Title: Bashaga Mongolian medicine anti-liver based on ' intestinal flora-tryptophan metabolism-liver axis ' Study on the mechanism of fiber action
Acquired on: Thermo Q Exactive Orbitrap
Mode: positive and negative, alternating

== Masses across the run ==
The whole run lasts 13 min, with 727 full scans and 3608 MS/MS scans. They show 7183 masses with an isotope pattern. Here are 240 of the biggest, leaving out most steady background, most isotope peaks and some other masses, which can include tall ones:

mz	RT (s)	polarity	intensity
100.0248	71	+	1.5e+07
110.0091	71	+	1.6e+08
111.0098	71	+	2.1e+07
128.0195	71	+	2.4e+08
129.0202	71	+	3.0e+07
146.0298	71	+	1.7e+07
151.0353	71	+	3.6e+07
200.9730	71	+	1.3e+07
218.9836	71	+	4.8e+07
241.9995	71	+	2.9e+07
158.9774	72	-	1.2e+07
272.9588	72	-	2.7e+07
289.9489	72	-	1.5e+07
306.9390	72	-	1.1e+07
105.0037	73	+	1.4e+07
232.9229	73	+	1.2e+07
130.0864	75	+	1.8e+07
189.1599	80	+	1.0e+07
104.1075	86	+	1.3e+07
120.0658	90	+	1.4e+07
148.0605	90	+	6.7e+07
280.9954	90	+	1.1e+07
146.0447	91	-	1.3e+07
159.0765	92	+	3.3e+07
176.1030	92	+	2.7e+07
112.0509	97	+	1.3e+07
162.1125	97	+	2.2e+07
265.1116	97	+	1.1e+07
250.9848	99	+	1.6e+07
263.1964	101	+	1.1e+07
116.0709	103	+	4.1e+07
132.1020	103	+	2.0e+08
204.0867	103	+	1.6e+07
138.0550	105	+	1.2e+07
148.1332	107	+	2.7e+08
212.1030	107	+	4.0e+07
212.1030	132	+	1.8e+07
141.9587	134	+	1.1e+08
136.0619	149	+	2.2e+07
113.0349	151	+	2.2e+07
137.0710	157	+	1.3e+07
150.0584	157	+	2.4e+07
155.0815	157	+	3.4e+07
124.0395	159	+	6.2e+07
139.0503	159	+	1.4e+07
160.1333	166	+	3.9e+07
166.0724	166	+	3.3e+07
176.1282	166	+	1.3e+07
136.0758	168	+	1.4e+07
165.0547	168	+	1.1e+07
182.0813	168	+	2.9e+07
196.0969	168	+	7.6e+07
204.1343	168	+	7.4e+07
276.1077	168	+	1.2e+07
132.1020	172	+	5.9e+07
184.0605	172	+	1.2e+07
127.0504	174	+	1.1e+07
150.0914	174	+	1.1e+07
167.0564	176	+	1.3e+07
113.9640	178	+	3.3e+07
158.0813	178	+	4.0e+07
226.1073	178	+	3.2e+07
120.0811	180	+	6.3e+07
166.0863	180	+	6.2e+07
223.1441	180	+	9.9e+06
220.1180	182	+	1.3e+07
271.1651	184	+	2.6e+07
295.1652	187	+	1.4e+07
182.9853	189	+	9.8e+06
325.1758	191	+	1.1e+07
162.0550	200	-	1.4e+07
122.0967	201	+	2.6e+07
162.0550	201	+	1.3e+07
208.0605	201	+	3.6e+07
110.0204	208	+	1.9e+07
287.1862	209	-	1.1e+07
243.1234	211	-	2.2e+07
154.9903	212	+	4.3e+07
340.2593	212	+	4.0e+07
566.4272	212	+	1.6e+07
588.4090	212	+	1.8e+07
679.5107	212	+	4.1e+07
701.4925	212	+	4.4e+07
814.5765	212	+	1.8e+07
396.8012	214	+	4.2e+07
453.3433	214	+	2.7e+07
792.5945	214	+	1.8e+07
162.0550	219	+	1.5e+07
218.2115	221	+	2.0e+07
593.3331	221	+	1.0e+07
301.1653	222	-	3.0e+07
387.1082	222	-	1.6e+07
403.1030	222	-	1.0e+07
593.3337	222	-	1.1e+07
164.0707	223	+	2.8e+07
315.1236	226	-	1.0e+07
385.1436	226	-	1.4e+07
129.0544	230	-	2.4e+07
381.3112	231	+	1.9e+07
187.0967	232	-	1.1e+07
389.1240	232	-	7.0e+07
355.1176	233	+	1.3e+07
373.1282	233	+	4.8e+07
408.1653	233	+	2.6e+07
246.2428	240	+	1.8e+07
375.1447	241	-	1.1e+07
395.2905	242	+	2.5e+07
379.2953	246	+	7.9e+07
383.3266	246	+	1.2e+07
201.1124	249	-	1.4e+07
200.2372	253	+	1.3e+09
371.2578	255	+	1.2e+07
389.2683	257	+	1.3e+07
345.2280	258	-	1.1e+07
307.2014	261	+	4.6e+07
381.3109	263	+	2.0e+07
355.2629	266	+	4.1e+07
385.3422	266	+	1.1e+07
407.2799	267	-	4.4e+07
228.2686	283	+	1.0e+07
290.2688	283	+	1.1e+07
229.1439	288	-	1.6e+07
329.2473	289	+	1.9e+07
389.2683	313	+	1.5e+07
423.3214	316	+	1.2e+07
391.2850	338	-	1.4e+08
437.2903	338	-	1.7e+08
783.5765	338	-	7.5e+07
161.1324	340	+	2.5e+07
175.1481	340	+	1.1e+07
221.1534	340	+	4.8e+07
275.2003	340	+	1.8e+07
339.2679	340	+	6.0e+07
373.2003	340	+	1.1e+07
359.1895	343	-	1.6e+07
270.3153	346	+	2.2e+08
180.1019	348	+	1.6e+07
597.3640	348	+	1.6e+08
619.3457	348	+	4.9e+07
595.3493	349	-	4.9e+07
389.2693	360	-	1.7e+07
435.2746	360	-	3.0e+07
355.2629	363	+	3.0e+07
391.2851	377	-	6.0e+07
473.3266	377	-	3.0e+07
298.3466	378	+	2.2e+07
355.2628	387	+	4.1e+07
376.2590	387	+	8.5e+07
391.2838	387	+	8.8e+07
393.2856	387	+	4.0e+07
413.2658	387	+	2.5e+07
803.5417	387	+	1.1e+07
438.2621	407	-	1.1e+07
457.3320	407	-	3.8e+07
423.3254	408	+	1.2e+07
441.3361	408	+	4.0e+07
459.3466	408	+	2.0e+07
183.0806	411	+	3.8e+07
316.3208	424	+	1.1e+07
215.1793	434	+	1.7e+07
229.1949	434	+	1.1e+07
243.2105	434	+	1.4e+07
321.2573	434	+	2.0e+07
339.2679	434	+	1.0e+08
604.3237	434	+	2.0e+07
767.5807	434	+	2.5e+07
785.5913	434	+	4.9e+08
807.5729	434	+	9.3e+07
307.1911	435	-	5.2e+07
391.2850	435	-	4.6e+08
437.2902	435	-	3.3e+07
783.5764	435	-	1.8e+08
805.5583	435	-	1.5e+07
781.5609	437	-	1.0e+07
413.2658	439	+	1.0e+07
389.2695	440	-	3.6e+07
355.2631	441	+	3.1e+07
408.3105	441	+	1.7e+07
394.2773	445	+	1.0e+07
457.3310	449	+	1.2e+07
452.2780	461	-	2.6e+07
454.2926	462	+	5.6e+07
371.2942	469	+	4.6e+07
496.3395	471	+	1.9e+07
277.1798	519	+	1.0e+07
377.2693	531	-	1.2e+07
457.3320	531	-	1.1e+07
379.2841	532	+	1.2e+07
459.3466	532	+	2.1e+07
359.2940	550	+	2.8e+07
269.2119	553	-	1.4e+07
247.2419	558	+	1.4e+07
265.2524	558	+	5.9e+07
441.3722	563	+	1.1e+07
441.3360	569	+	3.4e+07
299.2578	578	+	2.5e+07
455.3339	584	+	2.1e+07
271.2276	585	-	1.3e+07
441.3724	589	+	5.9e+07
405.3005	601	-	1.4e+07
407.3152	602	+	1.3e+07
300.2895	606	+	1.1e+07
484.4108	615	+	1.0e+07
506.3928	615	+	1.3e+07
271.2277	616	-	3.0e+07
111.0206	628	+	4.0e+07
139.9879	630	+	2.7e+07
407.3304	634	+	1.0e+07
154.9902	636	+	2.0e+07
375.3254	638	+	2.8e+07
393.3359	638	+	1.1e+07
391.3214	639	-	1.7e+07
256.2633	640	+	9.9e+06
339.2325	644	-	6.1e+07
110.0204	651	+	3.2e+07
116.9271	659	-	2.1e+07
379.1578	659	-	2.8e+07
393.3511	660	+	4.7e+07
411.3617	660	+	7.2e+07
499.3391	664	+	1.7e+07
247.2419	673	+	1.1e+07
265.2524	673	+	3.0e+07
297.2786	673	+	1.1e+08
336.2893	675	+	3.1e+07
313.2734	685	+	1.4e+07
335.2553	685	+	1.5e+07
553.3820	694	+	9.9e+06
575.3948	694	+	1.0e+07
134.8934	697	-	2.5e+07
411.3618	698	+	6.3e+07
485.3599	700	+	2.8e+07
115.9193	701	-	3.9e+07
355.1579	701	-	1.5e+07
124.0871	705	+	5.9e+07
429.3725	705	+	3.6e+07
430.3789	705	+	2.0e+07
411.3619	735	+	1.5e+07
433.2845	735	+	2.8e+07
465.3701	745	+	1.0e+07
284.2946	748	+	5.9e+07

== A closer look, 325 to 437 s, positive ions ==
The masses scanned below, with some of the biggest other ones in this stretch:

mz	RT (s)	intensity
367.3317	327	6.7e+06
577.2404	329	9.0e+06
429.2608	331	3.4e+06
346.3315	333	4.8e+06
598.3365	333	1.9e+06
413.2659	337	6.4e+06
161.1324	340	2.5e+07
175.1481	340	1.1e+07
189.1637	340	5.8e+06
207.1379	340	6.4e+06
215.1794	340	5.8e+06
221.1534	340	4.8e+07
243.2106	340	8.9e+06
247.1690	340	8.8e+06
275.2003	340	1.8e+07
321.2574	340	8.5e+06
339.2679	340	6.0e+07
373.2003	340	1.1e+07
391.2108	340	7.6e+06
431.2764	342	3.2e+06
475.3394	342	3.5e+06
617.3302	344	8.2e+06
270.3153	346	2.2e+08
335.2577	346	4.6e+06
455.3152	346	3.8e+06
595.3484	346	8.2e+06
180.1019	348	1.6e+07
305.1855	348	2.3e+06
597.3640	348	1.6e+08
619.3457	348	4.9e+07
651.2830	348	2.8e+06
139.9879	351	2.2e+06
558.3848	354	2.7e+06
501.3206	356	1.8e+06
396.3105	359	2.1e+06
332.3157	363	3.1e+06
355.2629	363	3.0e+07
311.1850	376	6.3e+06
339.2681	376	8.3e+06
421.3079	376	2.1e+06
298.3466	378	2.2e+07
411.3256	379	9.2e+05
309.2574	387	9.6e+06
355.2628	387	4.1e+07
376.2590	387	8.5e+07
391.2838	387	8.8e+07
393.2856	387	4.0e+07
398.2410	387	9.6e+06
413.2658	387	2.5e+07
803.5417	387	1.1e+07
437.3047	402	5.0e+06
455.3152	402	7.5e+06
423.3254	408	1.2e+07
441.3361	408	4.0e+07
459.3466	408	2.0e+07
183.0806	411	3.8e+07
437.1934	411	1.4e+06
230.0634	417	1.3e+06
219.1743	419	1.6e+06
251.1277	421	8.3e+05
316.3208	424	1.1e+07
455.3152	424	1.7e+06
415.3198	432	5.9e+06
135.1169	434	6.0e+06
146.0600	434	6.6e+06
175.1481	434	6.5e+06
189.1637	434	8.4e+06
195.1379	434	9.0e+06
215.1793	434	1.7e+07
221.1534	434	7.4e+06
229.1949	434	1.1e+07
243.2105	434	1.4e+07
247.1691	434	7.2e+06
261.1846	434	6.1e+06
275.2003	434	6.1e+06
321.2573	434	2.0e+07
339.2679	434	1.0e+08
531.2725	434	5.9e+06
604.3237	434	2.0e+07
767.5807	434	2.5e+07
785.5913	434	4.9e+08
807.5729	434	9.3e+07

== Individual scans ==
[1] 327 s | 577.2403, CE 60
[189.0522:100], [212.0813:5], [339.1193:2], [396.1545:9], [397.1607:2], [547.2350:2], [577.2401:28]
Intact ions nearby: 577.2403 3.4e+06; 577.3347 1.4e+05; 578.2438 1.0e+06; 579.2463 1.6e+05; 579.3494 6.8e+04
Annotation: No formula scored well. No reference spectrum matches.

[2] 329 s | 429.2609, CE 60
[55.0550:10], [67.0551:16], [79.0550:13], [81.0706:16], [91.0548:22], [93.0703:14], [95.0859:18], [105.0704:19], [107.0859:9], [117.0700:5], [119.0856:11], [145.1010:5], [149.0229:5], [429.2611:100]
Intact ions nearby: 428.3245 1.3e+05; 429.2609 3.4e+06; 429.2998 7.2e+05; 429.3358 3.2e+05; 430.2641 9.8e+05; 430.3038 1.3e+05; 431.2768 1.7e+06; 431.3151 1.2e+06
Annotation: C24H38NaO5+; most likely C24H38O5 as [M+Na]+. No structure assigned.
Candidates for C24H38O5 [M+Na]+, with the chance of each: 3-Dehydrocholic acid, CC(CCC(=O)O)C1CCC2C3C(O)CC4CC(=O)CCC4(C)C3CC(O)C12C, p=5%; Alfaprostol, COC(=O)CCCC=CCC1C(O)CC(O)C1C#CC(O)CCC1CCCCC1, p=4%; C=C(C)C(=O)OCCCCCCC=COC=CCCCCCCOC(=O)C(=C)C, p=4%; none of these, p=87%
Assigned peaks: 429.2611: C24H38NaO5+ precursor; 145.1010: C11H13+; 119.0856: C9H11+; 117.0700: C9H9+; 107.0859: C8H11+; 105.0704: C8H9+; 95.0859: C7H11+; 93.0703: C7H9+; 91.0548: C7H7+; 81.0706: C6H9+; 79.0550: C6H7+; 67.0551: C5H7+; 55.0550: C4H7+

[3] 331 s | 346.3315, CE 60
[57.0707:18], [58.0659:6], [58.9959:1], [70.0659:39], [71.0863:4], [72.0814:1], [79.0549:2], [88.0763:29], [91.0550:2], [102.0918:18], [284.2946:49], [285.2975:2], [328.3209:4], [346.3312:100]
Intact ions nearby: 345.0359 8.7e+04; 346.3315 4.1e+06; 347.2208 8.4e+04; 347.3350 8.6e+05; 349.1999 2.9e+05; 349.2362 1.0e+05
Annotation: Composition C20H44NO3+; not identified further.
Assigned peaks: 346.3312: C20H44NO3+ precursor; 102.0918: C5H12NO+; 88.0763: C4H10NO+; 71.0863: C5H11+; 70.0659: C4H8N+; 58.0659: C3H8N+; 57.0707: C4H9+

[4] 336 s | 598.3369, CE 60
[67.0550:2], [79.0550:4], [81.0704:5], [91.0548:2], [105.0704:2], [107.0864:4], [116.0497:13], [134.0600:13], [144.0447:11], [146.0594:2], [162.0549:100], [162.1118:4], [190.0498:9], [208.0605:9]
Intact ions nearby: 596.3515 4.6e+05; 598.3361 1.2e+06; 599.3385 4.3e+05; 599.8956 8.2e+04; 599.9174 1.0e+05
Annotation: Best ion formula, uncertain: C34H48NO8+.
Assigned peaks: 208.0605: C10H10NO4+; 190.0498: C10H8NO3+; 162.0549: C9H8NO2+; 144.0447: C9H6NO+; 134.0600: C8H8NO+; 116.0497: C8H6N+; 81.0704: C6H9+; 79.0550: C6H7+

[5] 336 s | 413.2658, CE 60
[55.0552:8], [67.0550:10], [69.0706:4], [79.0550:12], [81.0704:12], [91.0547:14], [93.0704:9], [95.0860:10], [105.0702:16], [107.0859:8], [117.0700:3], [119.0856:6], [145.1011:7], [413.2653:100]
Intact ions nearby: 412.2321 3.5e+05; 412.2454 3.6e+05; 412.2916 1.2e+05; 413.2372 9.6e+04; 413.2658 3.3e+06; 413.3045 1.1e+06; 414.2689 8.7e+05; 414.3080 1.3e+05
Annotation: By mass alone: 119.0856 C9H11+, 117.0700 C9H9+, 107.0859 C8H11+, 105.0702 C8H9+, 95.0860 C7H11+, 93.0704 C7H9+, 91.0547 C7H7+, 81.0704 C6H9+, 79.0550 C6H7+, 69.0706 C5H9+, 67.0550 C5H7+. Ranked ion formulas (unconfirmed): C24H38NaO4+ 0.36. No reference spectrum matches.

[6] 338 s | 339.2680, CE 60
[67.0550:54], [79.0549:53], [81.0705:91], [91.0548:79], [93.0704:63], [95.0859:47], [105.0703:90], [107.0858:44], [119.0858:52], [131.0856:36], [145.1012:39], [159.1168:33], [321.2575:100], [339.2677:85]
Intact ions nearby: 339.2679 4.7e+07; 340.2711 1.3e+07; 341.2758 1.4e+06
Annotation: Composition C24H35O+; not identified further.
Assigned peaks: 339.2677: C24H35O+ precursor; 159.1168: C12H15+; 145.1012: C11H13+; 131.0856: C10H11+; 119.0858: C9H11+; 107.0858: C8H11+; 105.0703: C8H9+; 95.0859: C7H11+; 93.0704: C7H9+; 91.0548: C7H7+; 81.0705: C6H9+; 79.0549: C6H7+; 67.0550: C5H7+

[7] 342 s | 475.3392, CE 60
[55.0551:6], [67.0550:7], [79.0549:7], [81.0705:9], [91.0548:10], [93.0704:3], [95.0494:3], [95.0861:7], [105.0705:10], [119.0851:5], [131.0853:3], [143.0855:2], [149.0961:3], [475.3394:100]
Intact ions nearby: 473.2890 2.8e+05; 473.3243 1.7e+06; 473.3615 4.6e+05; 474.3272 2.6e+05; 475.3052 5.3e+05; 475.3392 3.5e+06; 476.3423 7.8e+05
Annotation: By mass alone: 105.0705 C8H9+, 95.0861 C7H11+, 95.0494 C6H7O+, 93.0704 C7H9+, 91.0548 C7H7+, 81.0705 C6H9+, 79.0549 C6H7+. No formula scored well. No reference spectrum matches.

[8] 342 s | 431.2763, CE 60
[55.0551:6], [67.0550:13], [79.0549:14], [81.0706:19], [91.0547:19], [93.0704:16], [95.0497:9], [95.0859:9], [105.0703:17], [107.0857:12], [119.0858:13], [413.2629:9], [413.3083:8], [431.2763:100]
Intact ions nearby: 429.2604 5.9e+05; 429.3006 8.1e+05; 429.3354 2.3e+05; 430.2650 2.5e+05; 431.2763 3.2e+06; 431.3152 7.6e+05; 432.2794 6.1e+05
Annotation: [M+Na]+ of C24H40O5; a weak lead is cholic acid, CC(CCC(=O)O)C1CCC2C3C(O)CC4CC(O)CCC4(C)C3CC(O)C12C or something close to it. Likely class: Steroids and steroid derivatives.
Candidates for C24H40O5 [M+Na]+, with the chance of each: cholic acid, CC(CCC(=O)O)C1CCC2C3C(O)CC4CC(O)CCC4(C)C3CC(O)C12C, p=23%; Muricholic acid, CC(CCC(=O)O)C1CCC2C3C(O)C(O)C4CC(O)CCC4(C)C3CCC12C, p=12%; avicholic acid, CC(CCC(=O)O)C1C(O)CC2C3C(O)CC4CC(O)CCC4(C)C3CCC21C, p=8%; 6a,12a-Dihydroxylithocholic acid, CC(CCC(=O)O)C1CCC2C3CC(O)C4CC(O)CCC4(C)C3CC(O)C12C, p=7%; Cygnocholic acid, CC(CCC(=O)O)C1CC(O)C2C3C(O)CC4CC(O)CCC4(C)C3CCC12C, p=6%; none of these, p=44%
Assigned peaks: 431.2763: C24H40NaO5+ precursor; 119.0858: C9H11+; 107.0857: C8H11+; 105.0703: C8H9+; 95.0859: C7H11+; 95.0497: C6H7O+; 93.0704: C7H9+; 91.0547: C7H7+; 81.0706: C6H9+; 79.0549: C6H7+; 67.0550: C5H7+; 55.0551: C4H7+

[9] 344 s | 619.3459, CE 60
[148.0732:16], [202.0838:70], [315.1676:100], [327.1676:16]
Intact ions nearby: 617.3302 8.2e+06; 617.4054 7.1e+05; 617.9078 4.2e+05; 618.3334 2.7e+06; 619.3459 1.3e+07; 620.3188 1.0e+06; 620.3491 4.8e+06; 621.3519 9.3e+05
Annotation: [M+Na]+ of C33H48N4O6, probably Stercobilinogen, CCC1C(=O)NC(Cc2[nH]c(Cc3[nH]c(CC4NC(=O)C(C)C4CC)c(C)c3CCC(=O)O)c(CCC(=O)O)c2C)C1C.
Candidates for C33H48N4O6 [M+Na]+, with the chance of each: Stercobilinogen, CCC1C(=O)NC(Cc2[nH]c(Cc3[nH]c(CC4NC(=O)C(C)C4CC)c(C)c3CCC(=O)O)c(CCC(=O)O)c2C)C1C, p=77%; none of these, p=23%
Assigned peaks: 327.1676: C14H23N4O5+; 315.1676: C13H23N4O5+

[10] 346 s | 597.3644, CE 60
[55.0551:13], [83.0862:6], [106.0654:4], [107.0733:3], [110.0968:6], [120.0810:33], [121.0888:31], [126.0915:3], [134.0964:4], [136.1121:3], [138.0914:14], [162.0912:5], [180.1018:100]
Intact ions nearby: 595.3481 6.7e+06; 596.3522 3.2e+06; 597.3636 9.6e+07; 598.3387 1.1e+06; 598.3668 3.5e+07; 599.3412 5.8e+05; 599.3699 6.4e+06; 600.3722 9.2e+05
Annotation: Comes out with scan 9, and the two masses fit one molecule, C33H48N4O6, as [M+Na]+ there and [M+H]+ here. [M+H]+ of C33H48N4O6, probably Stercobilinogen, CCC1C(=O)NC(Cc2[nH]c(Cc3[nH]c(CC4NC(=O)C(C)C4CC)c(C)c3CCC(=O)O)c(CCC(=O)O)c2C)C1C. This ion alone may not settle the call.
Assigned peaks: 180.1018: C10H14NO2+; 162.0912: C10H12NO+; 138.0914: C8H12NO+; 134.0964: C9H12N+; 121.0888: C8H11N+•; 120.0810: C8H10N+; 110.0968: C7H12N+; 83.0862: C6H11+; 55.0551: C4H7+

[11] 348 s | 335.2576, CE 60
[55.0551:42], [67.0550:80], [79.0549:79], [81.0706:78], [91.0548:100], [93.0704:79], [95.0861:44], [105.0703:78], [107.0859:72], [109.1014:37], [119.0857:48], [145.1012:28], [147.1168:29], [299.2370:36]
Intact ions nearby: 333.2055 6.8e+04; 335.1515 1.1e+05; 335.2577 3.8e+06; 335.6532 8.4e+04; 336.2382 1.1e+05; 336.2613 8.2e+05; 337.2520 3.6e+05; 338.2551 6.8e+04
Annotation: Tentatively the lipid MG 18:3 (C21H36O4, [M+H-H2O]+).
Assigned peaks: 147.1168: C11H15+; 145.1012: C11H13+; 119.0857: C9H11+; 109.1014: C8H13+; 107.0859: C8H11+; 105.0703: C8H9+; 95.0861: C7H11+; 93.0704: C7H9+; 91.0548: C7H7+; 81.0706: C6H9+; 79.0549: C6H7+; 67.0550: C5H7+; 55.0551: C4H7+

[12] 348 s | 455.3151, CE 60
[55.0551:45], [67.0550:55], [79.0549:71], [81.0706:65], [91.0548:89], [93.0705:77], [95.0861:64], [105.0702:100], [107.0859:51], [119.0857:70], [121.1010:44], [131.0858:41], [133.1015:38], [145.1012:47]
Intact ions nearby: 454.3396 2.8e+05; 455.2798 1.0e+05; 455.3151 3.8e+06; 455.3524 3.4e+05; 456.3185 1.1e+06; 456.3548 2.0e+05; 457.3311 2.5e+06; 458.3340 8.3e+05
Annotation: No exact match. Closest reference: Bufalin, CC12CCC(O)CC1CCC1C2CCC2(C)C(c3ccc(=O)oc3)CCC12O ([M+H]+ 387.2530), shifted by +68.0626 (+C5H8). (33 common, 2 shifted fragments) Formula C29H42O4, [M+H]+. The formula is firmer than the structure.
Assigned peaks: 145.1012: C11H13+; 133.1015: C10H13+; 131.0858: C10H11+; 121.1010: C9H13+; 119.0857: C9H11+; 107.0859: C8H11+; 105.0702: C8H9+; 95.0861: C7H11+; 93.0705: C7H9+; 91.0548: C7H7+; 81.0706: C6H9+; 79.0549: C6H7+; 67.0550: C5H7+; 55.0551: C4H7+

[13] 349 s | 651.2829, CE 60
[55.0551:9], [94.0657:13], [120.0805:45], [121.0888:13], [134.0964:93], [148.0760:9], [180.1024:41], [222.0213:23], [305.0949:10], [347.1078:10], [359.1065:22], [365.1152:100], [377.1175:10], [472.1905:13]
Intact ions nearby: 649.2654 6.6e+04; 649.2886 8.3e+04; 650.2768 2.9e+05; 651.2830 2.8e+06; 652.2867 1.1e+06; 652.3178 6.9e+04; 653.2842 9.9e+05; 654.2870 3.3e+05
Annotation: By mass alone: 148.0760 C9H10NO+, 94.0657 C6H8N+. No formula scored well. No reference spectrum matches.

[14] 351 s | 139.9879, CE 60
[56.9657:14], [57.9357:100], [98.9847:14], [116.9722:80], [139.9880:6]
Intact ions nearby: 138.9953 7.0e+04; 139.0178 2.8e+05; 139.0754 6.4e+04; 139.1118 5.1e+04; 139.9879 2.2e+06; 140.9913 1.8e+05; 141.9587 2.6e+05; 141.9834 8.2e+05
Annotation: Reads as inorganic or metal-containing ion.

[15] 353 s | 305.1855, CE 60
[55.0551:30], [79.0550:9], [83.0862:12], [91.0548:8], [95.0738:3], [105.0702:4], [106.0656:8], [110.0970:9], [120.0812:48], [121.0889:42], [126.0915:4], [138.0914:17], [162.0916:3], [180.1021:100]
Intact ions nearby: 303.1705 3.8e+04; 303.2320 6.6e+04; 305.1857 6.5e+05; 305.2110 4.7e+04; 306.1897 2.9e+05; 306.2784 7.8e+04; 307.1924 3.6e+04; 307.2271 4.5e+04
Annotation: By mass alone: 138.0914 C8H12NO+, 120.0812 C8H10N+, 110.0970 C7H12N+, 106.0656 C7H8N+, 91.0548 C7H7+, 83.0862 C6H11+, 79.0550 C6H7+. No formula scored well. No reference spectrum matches.

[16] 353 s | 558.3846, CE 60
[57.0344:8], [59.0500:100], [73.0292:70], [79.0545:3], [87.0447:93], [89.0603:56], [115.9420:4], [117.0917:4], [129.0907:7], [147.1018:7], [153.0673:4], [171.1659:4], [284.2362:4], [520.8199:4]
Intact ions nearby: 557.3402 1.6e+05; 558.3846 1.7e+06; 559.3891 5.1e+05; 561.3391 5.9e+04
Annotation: Best ion formula, uncertain: C26H56NO11+. This spectrum alone may not be enough to confirm it.
Assigned peaks: 147.1018: C7H15O3+; 129.0907: C7H13O2+; 117.0917: C6H13O2+; 89.0603: C4H9O2+; 87.0447: C4H7O2+; 73.0292: C3H5O2+; 59.0500: C3H7O+; 57.0344: C3H5O+

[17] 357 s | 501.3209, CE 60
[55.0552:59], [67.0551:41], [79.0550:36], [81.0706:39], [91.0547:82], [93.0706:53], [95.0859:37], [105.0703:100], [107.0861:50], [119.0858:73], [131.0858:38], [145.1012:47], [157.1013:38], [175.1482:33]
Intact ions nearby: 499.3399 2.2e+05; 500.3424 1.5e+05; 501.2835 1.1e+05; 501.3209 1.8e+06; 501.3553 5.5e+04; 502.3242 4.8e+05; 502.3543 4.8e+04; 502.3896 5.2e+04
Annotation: Composition C30H45O6+; not identified further.
Assigned peaks: 175.1482: C13H19+; 157.1013: C12H13+; 145.1012: C11H13+; 131.0858: C10H11+; 119.0858: C9H11+; 107.0861: C8H11+; 105.0703: C8H9+; 95.0859: C7H11+; 93.0706: C7H9+; 91.0547: C7H7+; 81.0706: C6H9+; 79.0550: C6H7+; 67.0551: C5H7+; 55.0552: C4H7+

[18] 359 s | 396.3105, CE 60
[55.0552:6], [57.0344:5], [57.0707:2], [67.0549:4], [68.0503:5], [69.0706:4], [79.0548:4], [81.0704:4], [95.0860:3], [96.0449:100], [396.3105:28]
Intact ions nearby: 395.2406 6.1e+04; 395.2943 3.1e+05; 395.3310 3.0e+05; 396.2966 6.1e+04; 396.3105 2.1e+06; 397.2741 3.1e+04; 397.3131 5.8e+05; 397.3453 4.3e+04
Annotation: Composition C23H42NO4+; not identified further.
Assigned peaks: 396.3105: C23H42NO4+ precursor; 96.0449: C5H6NO+; 68.0503: C4H6N+; 57.0344: C3H5O+; 55.0552: C4H7+

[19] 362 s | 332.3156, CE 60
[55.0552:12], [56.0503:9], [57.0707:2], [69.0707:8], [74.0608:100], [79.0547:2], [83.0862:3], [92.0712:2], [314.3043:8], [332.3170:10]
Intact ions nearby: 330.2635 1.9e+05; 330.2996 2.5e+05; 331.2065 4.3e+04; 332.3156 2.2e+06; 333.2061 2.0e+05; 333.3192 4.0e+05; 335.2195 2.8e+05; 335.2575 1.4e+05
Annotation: C19H42NO3+; most likely C19H41NO3 as [M+H]+. No structure assigned.
Assigned peaks: 332.3170: C19H42NO3+ precursor; 74.0608: C3H8NO+; 69.0707: C5H9+; 56.0503: C3H6N+; 55.0552: C4H7+

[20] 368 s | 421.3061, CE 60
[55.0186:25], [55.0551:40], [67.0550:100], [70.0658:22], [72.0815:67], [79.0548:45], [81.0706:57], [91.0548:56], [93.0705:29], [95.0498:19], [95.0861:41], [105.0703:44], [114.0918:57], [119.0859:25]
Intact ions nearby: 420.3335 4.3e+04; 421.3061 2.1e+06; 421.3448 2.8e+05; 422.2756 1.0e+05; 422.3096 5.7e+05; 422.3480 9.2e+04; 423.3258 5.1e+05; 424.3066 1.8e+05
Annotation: C24H41N2O4+; most likely C24H40N2O4 as [M+H]+. No structure assigned.
Assigned peaks: 119.0859: C9H11+; 114.0918: C6H12NO+; 105.0703: C8H9+; 95.0861: C7H11+; 95.0498: C6H7O+; 93.0705: C7H9+; 91.0548: C7H7+; 81.0706: C6H9+; 79.0548: C6H7+; 72.0815: C4H10N+; 70.0658: C4H8N+; 67.0550: C5H7+; 55.0551: C4H7+; 55.0186: C3H3O+

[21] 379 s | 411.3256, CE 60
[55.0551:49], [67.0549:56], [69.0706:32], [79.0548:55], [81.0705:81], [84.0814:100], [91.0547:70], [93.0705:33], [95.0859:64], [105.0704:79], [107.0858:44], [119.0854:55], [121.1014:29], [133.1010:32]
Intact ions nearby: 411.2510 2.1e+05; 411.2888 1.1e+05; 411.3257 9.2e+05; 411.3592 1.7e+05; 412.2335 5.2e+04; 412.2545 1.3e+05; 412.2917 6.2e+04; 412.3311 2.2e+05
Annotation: By mass alone: 121.1014 C9H13+, 107.0858 C8H11+, 105.0704 C8H9+, 95.0859 C7H11+, 93.0705 C7H9+, 91.0547 C7H7+, 84.0814 C5H10N+, 81.0705 C6H9+, 79.0548 C6H7+, 69.0706 C5H9+, 67.0549 C5H7+. No formula scored well. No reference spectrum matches.

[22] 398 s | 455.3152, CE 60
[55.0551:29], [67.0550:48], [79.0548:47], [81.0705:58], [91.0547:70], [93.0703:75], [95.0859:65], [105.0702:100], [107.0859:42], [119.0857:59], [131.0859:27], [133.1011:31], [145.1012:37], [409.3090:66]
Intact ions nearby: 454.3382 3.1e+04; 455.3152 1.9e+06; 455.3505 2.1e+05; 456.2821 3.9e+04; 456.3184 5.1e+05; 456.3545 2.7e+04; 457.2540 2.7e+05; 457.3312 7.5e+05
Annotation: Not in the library, but it fragments like Bufalin (CC12CCC(O)CC1CCC1C2CCC2(C)C(c3ccc(=O)oc3)CCC12O) offset by +68.0626 = +C5H8. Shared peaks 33, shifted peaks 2. Ion C29H43O4+, neutral C29H42O4. The formula is firmer than the structure.
Assigned peaks: 145.1012: C11H13+; 133.1011: C10H13+; 131.0859: C10H11+; 119.0857: C9H11+; 107.0859: C8H11+; 105.0702: C8H9+; 95.0859: C7H11+; 93.0703: C7H9+; 91.0547: C7H7+; 81.0705: C6H9+; 79.0548: C6H7+; 67.0550: C5H7+; 55.0551: C4H7+

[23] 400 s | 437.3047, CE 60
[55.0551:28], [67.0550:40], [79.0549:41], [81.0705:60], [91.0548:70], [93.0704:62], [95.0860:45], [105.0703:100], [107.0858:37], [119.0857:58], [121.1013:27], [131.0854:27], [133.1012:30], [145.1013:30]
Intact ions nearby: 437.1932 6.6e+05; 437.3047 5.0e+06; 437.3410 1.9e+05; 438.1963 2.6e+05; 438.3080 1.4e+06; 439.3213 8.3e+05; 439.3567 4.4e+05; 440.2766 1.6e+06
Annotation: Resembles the [M+H-H2O]+ spectrum of enoxolone (CC1(C(=O)O)CCC2(C)CCC3(C)C(=CC(=O)C4C5(C)CCC(O)C(C)(C)C5CCC43C)C2C1, m/z 453.3363); the precursor differs by -CH4. 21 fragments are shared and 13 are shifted. That gives C29H41O3+. The scaffold is a hypothesis.
Assigned peaks: 145.1013: C11H13+; 133.1012: C10H13+; 131.0854: C10H11+; 121.1013: C9H13+; 119.0857: C9H11+; 107.0858: C8H11+; 105.0703: C8H9+; 95.0860: C7H11+; 93.0704: C7H9+; 91.0548: C7H7+; 81.0705: C6H9+; 79.0549: C6H7+; 67.0550: C5H7+; 55.0551: C4H7+

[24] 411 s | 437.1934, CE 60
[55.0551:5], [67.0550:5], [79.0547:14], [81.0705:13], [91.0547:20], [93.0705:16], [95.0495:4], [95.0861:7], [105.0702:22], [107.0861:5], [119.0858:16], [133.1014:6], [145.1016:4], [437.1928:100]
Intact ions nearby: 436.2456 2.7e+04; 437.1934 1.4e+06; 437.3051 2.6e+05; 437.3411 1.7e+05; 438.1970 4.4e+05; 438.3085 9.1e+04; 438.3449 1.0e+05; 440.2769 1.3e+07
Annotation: C24H30NaO6+; most likely C24H30O6 as [M+Na]+. No structure assigned.
Assigned peaks: 437.1928: C24H30NaO6+ precursor; 145.1016: C11H13+; 133.1014: C10H13+; 119.0858: C9H11+; 107.0861: C8H11+; 105.0702: C8H9+; 95.0861: C7H11+; 95.0495: C6H7O+; 93.0705: C7H9+; 91.0547: C7H7+; 81.0705: C6H9+; 79.0547: C6H7+; 67.0550: C5H7+; 55.0551: C4H7+

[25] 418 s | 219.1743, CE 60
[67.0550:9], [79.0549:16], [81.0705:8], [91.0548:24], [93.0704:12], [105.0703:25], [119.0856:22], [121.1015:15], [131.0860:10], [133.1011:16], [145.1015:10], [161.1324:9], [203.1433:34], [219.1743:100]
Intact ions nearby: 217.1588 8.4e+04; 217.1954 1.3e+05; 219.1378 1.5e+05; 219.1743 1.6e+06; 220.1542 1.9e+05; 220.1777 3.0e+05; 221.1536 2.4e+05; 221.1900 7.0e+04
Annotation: Composition C15H23O+; not identified further.
Assigned peaks: 219.1743: C15H23O+ precursor; 203.1433: C14H19O+; 161.1324: C12H17+; 145.1015: C11H13+; 133.1011: C10H13+; 131.0860: C10H11+; 121.1015: C9H13+; 119.0856: C9H11+; 105.0703: C8H9+; 93.0704: C7H9+; 91.0548: C7H7+; 81.0705: C6H9+; 79.0549: C6H7+; 67.0550: C5H7+

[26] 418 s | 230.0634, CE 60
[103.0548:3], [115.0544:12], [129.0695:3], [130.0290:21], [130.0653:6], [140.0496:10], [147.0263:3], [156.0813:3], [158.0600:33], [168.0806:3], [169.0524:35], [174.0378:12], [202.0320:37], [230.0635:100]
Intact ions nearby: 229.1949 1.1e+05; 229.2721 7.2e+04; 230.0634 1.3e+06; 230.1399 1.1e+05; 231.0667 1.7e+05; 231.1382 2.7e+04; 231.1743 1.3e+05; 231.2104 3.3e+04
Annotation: Composition C13H12NOS+; not identified further.
Assigned peaks: 230.0635: C13H12NOS+ precursor; 202.0320: C11H8NOS+; 174.0378: C10H8NS+; 169.0524: C11H7NO+•; 168.0806: C12H10N+; 158.0600: C10H8NO+; 156.0813: C11H10N+; 147.0263: C9H7S+; 140.0496: C10H6N+; 130.0653: C9H8N+; 129.0695: C10H9+; 115.0544: C9H7+; 103.0548: C8H7+

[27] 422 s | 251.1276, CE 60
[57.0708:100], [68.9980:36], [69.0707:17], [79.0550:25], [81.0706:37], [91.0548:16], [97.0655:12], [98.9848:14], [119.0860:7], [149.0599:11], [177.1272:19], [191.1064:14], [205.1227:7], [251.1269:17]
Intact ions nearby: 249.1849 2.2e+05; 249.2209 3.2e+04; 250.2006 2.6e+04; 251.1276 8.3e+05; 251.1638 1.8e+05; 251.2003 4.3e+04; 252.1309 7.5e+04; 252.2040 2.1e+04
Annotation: C14H19O4+; most likely C14H18O4 as [M+H]+. No structure assigned.
Candidates for C14H18O4 [M+H]+, with the chance of each: 3,6-ditert-butylfuro[3,2-b]furan-2,5-dione, CC(C)(C)C1=C2OC(=O)C(C(C)(C)C)=C2OC1=O, p=5%; 1,4-ditert-butylfuro[3,4-c]furan-3,6-dione, CC(C)(C)C1=C2C(=O)OC(C(C)(C)C)=C2C(=O)O1, p=5%; C=CC1(C)COC(=O)C12OC(C(C)CC)=CC2=O, p=5%; none of these, p=85%
Assigned peaks: 251.1269: C14H19O4+ precursor; 205.1227: C13H17O2+; 177.1272: C12H17O+; 149.0599: C9H9O2+; 119.0860: C9H11+; 97.0655: C6H9O+; 91.0548: C7H7+; 81.0706: C6H9+; 79.0550: C6H7+; 69.0707: C5H9+; 68.9980: C3HO2+; 57.0708: C4H9+

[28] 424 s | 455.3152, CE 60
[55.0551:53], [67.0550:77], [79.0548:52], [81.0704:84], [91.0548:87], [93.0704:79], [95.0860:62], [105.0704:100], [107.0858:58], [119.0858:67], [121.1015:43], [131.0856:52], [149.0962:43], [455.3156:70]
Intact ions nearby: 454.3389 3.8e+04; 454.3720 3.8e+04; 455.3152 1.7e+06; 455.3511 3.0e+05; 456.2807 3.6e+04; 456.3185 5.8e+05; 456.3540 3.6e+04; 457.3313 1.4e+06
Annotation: Level 3: related to the [M+H]+ ion of Enoxolone, CC1(C(=O)O)CCC2(C)CCC3(C)C(=C2C1)CC(=O)C1C2(C)CCC(O)C(C)(C)C2CCC13C, with -CH4 (-16.0313 Da). 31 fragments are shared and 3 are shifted. So [M+H]+ of C29H42O4. The formula is firmer than the structure.
Assigned peaks: 455.3156: C29H43O4+ precursor; 149.0962: C10H13O+; 131.0856: C10H11+; 121.1015: C9H13+; 119.0858: C9H11+; 107.0858: C8H11+; 105.0704: C8H9+; 95.0860: C7H11+; 93.0704: C7H9+; 91.0548: C7H7+; 81.0704: C6H9+; 79.0548: C6H7+; 67.0550: C5H7+; 55.0551: C4H7+

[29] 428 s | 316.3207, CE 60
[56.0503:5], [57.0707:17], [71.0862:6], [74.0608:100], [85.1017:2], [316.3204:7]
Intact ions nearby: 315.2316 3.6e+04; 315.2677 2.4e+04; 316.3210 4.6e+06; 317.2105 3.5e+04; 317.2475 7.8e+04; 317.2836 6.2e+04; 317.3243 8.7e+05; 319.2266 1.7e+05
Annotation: Composition C19H42NO2+; not identified further.
Assigned peaks: 316.3204: C19H42NO2+ precursor; 74.0608: C3H8NO+; 71.0862: C5H11+; 57.0707: C4H9+; 56.0503: C3H6N+

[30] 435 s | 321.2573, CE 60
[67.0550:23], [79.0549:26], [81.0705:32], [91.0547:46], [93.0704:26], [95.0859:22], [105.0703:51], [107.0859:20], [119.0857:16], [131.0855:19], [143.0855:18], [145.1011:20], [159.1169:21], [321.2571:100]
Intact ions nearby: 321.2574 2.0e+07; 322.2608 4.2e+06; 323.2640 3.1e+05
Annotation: Ranked ion formulas (unconfirmed): C24H33+ 0.64. Under C24H33+: assigned ions: 159.1169 C12H15+, 145.1011 C11H13+, 143.0855 C11H11+, 131.0855 C10H11+, 119.0857 C9H11+, 107.0859 C8H11+, 105.0703 C8H9+, 95.0859 C7H11+, 93.0704 C7H9+, 91.0547 C7H7+, 81.0705 C6H9+, 79.0549 C6H7+, 67.0550 C5H7+. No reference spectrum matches.

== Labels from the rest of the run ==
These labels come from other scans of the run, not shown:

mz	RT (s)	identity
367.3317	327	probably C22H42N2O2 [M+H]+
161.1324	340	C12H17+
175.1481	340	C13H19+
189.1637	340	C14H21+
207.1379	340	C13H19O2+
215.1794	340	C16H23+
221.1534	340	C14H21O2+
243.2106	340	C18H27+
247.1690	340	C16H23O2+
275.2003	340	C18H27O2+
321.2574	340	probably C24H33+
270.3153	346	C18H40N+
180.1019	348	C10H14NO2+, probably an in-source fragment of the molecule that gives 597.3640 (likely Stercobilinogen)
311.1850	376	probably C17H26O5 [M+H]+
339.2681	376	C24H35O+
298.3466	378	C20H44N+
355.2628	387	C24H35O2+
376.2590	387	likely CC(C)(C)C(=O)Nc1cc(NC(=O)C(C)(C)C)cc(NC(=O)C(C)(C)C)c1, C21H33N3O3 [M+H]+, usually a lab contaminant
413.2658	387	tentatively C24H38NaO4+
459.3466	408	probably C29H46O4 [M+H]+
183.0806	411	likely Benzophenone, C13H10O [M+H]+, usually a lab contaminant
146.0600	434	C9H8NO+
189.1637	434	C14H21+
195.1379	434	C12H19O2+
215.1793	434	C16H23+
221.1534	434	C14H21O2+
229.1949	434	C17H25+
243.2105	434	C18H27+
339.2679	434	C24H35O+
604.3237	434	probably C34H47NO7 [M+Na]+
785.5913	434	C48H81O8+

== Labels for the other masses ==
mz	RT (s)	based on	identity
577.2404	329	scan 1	unknown
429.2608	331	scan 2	probably C24H38O5 [M+Na]+
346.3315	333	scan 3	C20H44NO3+
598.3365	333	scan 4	tentatively C34H48NO8+
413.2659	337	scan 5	unknown
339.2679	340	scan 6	C24H35O+
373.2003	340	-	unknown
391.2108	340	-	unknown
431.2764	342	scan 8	tentatively cholic acid or an isomer, C24H40O5 [M+Na]+
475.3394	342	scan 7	unknown
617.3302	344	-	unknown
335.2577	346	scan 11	tentatively MG 18:3, C21H36O4 [M+H-H2O]+
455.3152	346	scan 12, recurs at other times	probably C29H42O4 [M+H]+ (perhaps background, or a peak's tail)
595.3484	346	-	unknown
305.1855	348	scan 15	unknown
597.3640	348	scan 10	likely Stercobilinogen, C33H48N4O6 [M+H]+
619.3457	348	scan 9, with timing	probably [M+Na]+ of the molecule that gives 597.3640 (likely Stercobilinogen)
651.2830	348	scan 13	unknown
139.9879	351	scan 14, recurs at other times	probably an inorganic or metal-containing ion (perhaps background, or a peak's tail)
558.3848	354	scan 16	tentatively C26H56NO11+
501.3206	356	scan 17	C30H45O6+
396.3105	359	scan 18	C23H42NO4+
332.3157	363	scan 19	probably C19H41NO3 [M+H]+
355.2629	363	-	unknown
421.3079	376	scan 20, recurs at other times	probably C24H40N2O4 [M+H]+ (perhaps background, or a peak's tail)
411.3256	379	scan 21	unknown
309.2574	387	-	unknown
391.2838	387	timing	probably [M+H]+ of the molecule that gives 413.2658 (tentatively C24H38O4)
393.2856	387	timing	probably [M+NH4]+ of the molecule that gives 376.2590 (C21H33N3O3), usually a lab contaminant
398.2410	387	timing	probably [M+Na]+ of the molecule that gives 376.2590 (C21H33N3O3), usually a lab contaminant
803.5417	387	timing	probably [2M+Na]+ of the molecule that gives 413.2658 (tentatively C24H38O4)
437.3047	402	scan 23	C29H41O3+
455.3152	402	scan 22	C29H43O4+
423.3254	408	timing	probably [M+H-2H2O]+ of the molecule that gives 459.3466 (C29H46O4)
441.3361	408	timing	probably [M+H-H2O]+ of the molecule that gives 459.3466 (C29H46O4)
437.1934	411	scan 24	probably C24H30O6 [M+Na]+
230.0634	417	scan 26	C13H12NOS+
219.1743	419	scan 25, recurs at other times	C15H23O+ (perhaps background, or a peak's tail)
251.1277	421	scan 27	probably C14H18O4 [M+H]+
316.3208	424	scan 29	C19H42NO2+
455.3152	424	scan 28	probably C29H42O4 [M+H]+
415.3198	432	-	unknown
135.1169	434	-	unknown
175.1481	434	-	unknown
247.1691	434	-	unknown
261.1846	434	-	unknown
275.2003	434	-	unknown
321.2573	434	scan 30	unknown
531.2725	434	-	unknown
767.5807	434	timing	probably [M+H-H2O]+ of the molecule that gives 785.5913 (C48H80O8)
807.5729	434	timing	probably [M+Na]+ of the molecule that gives 785.5913 (C48H80O8)

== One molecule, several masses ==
- At 348 s, 3 masses probably come from one molecule, likely Stercobilinogen (C33H48N4O6): 597.3640 [M+H]+, 619.3457 [M+Na]+ and 180.1019 fragment.
- At 387 s, 3 masses probably come from one molecule, likely CC(C)(C)C(=O)Nc1cc(NC(=O)C(C)(C)C)cc(NC(=O)C(C)(C)C)c1 (C21H33N3O3), usually a lab contaminant: 376.2590 [M+H]+, 398.2410 [M+Na]+ and 393.2856 [M+NH4]+.
- At 387 s, 3 masses probably come from one molecule, C24H38O4: 413.2658 [M+Na]+, 391.2838 [M+H]+ and 803.5417 [2M+Na]+.
- At 408 s, 3 masses probably come from one molecule, C29H46O4: 459.3466 [M+H]+, 441.3361 [M+H-H2O]+ and 423.3254 [M+H-2H2O]+.
- At 434 s, 3 masses probably come from one molecule, C48H80O8: 785.5913 [M+H]+, 807.5729 [M+Na]+ and 767.5807 [M+H-H2O]+.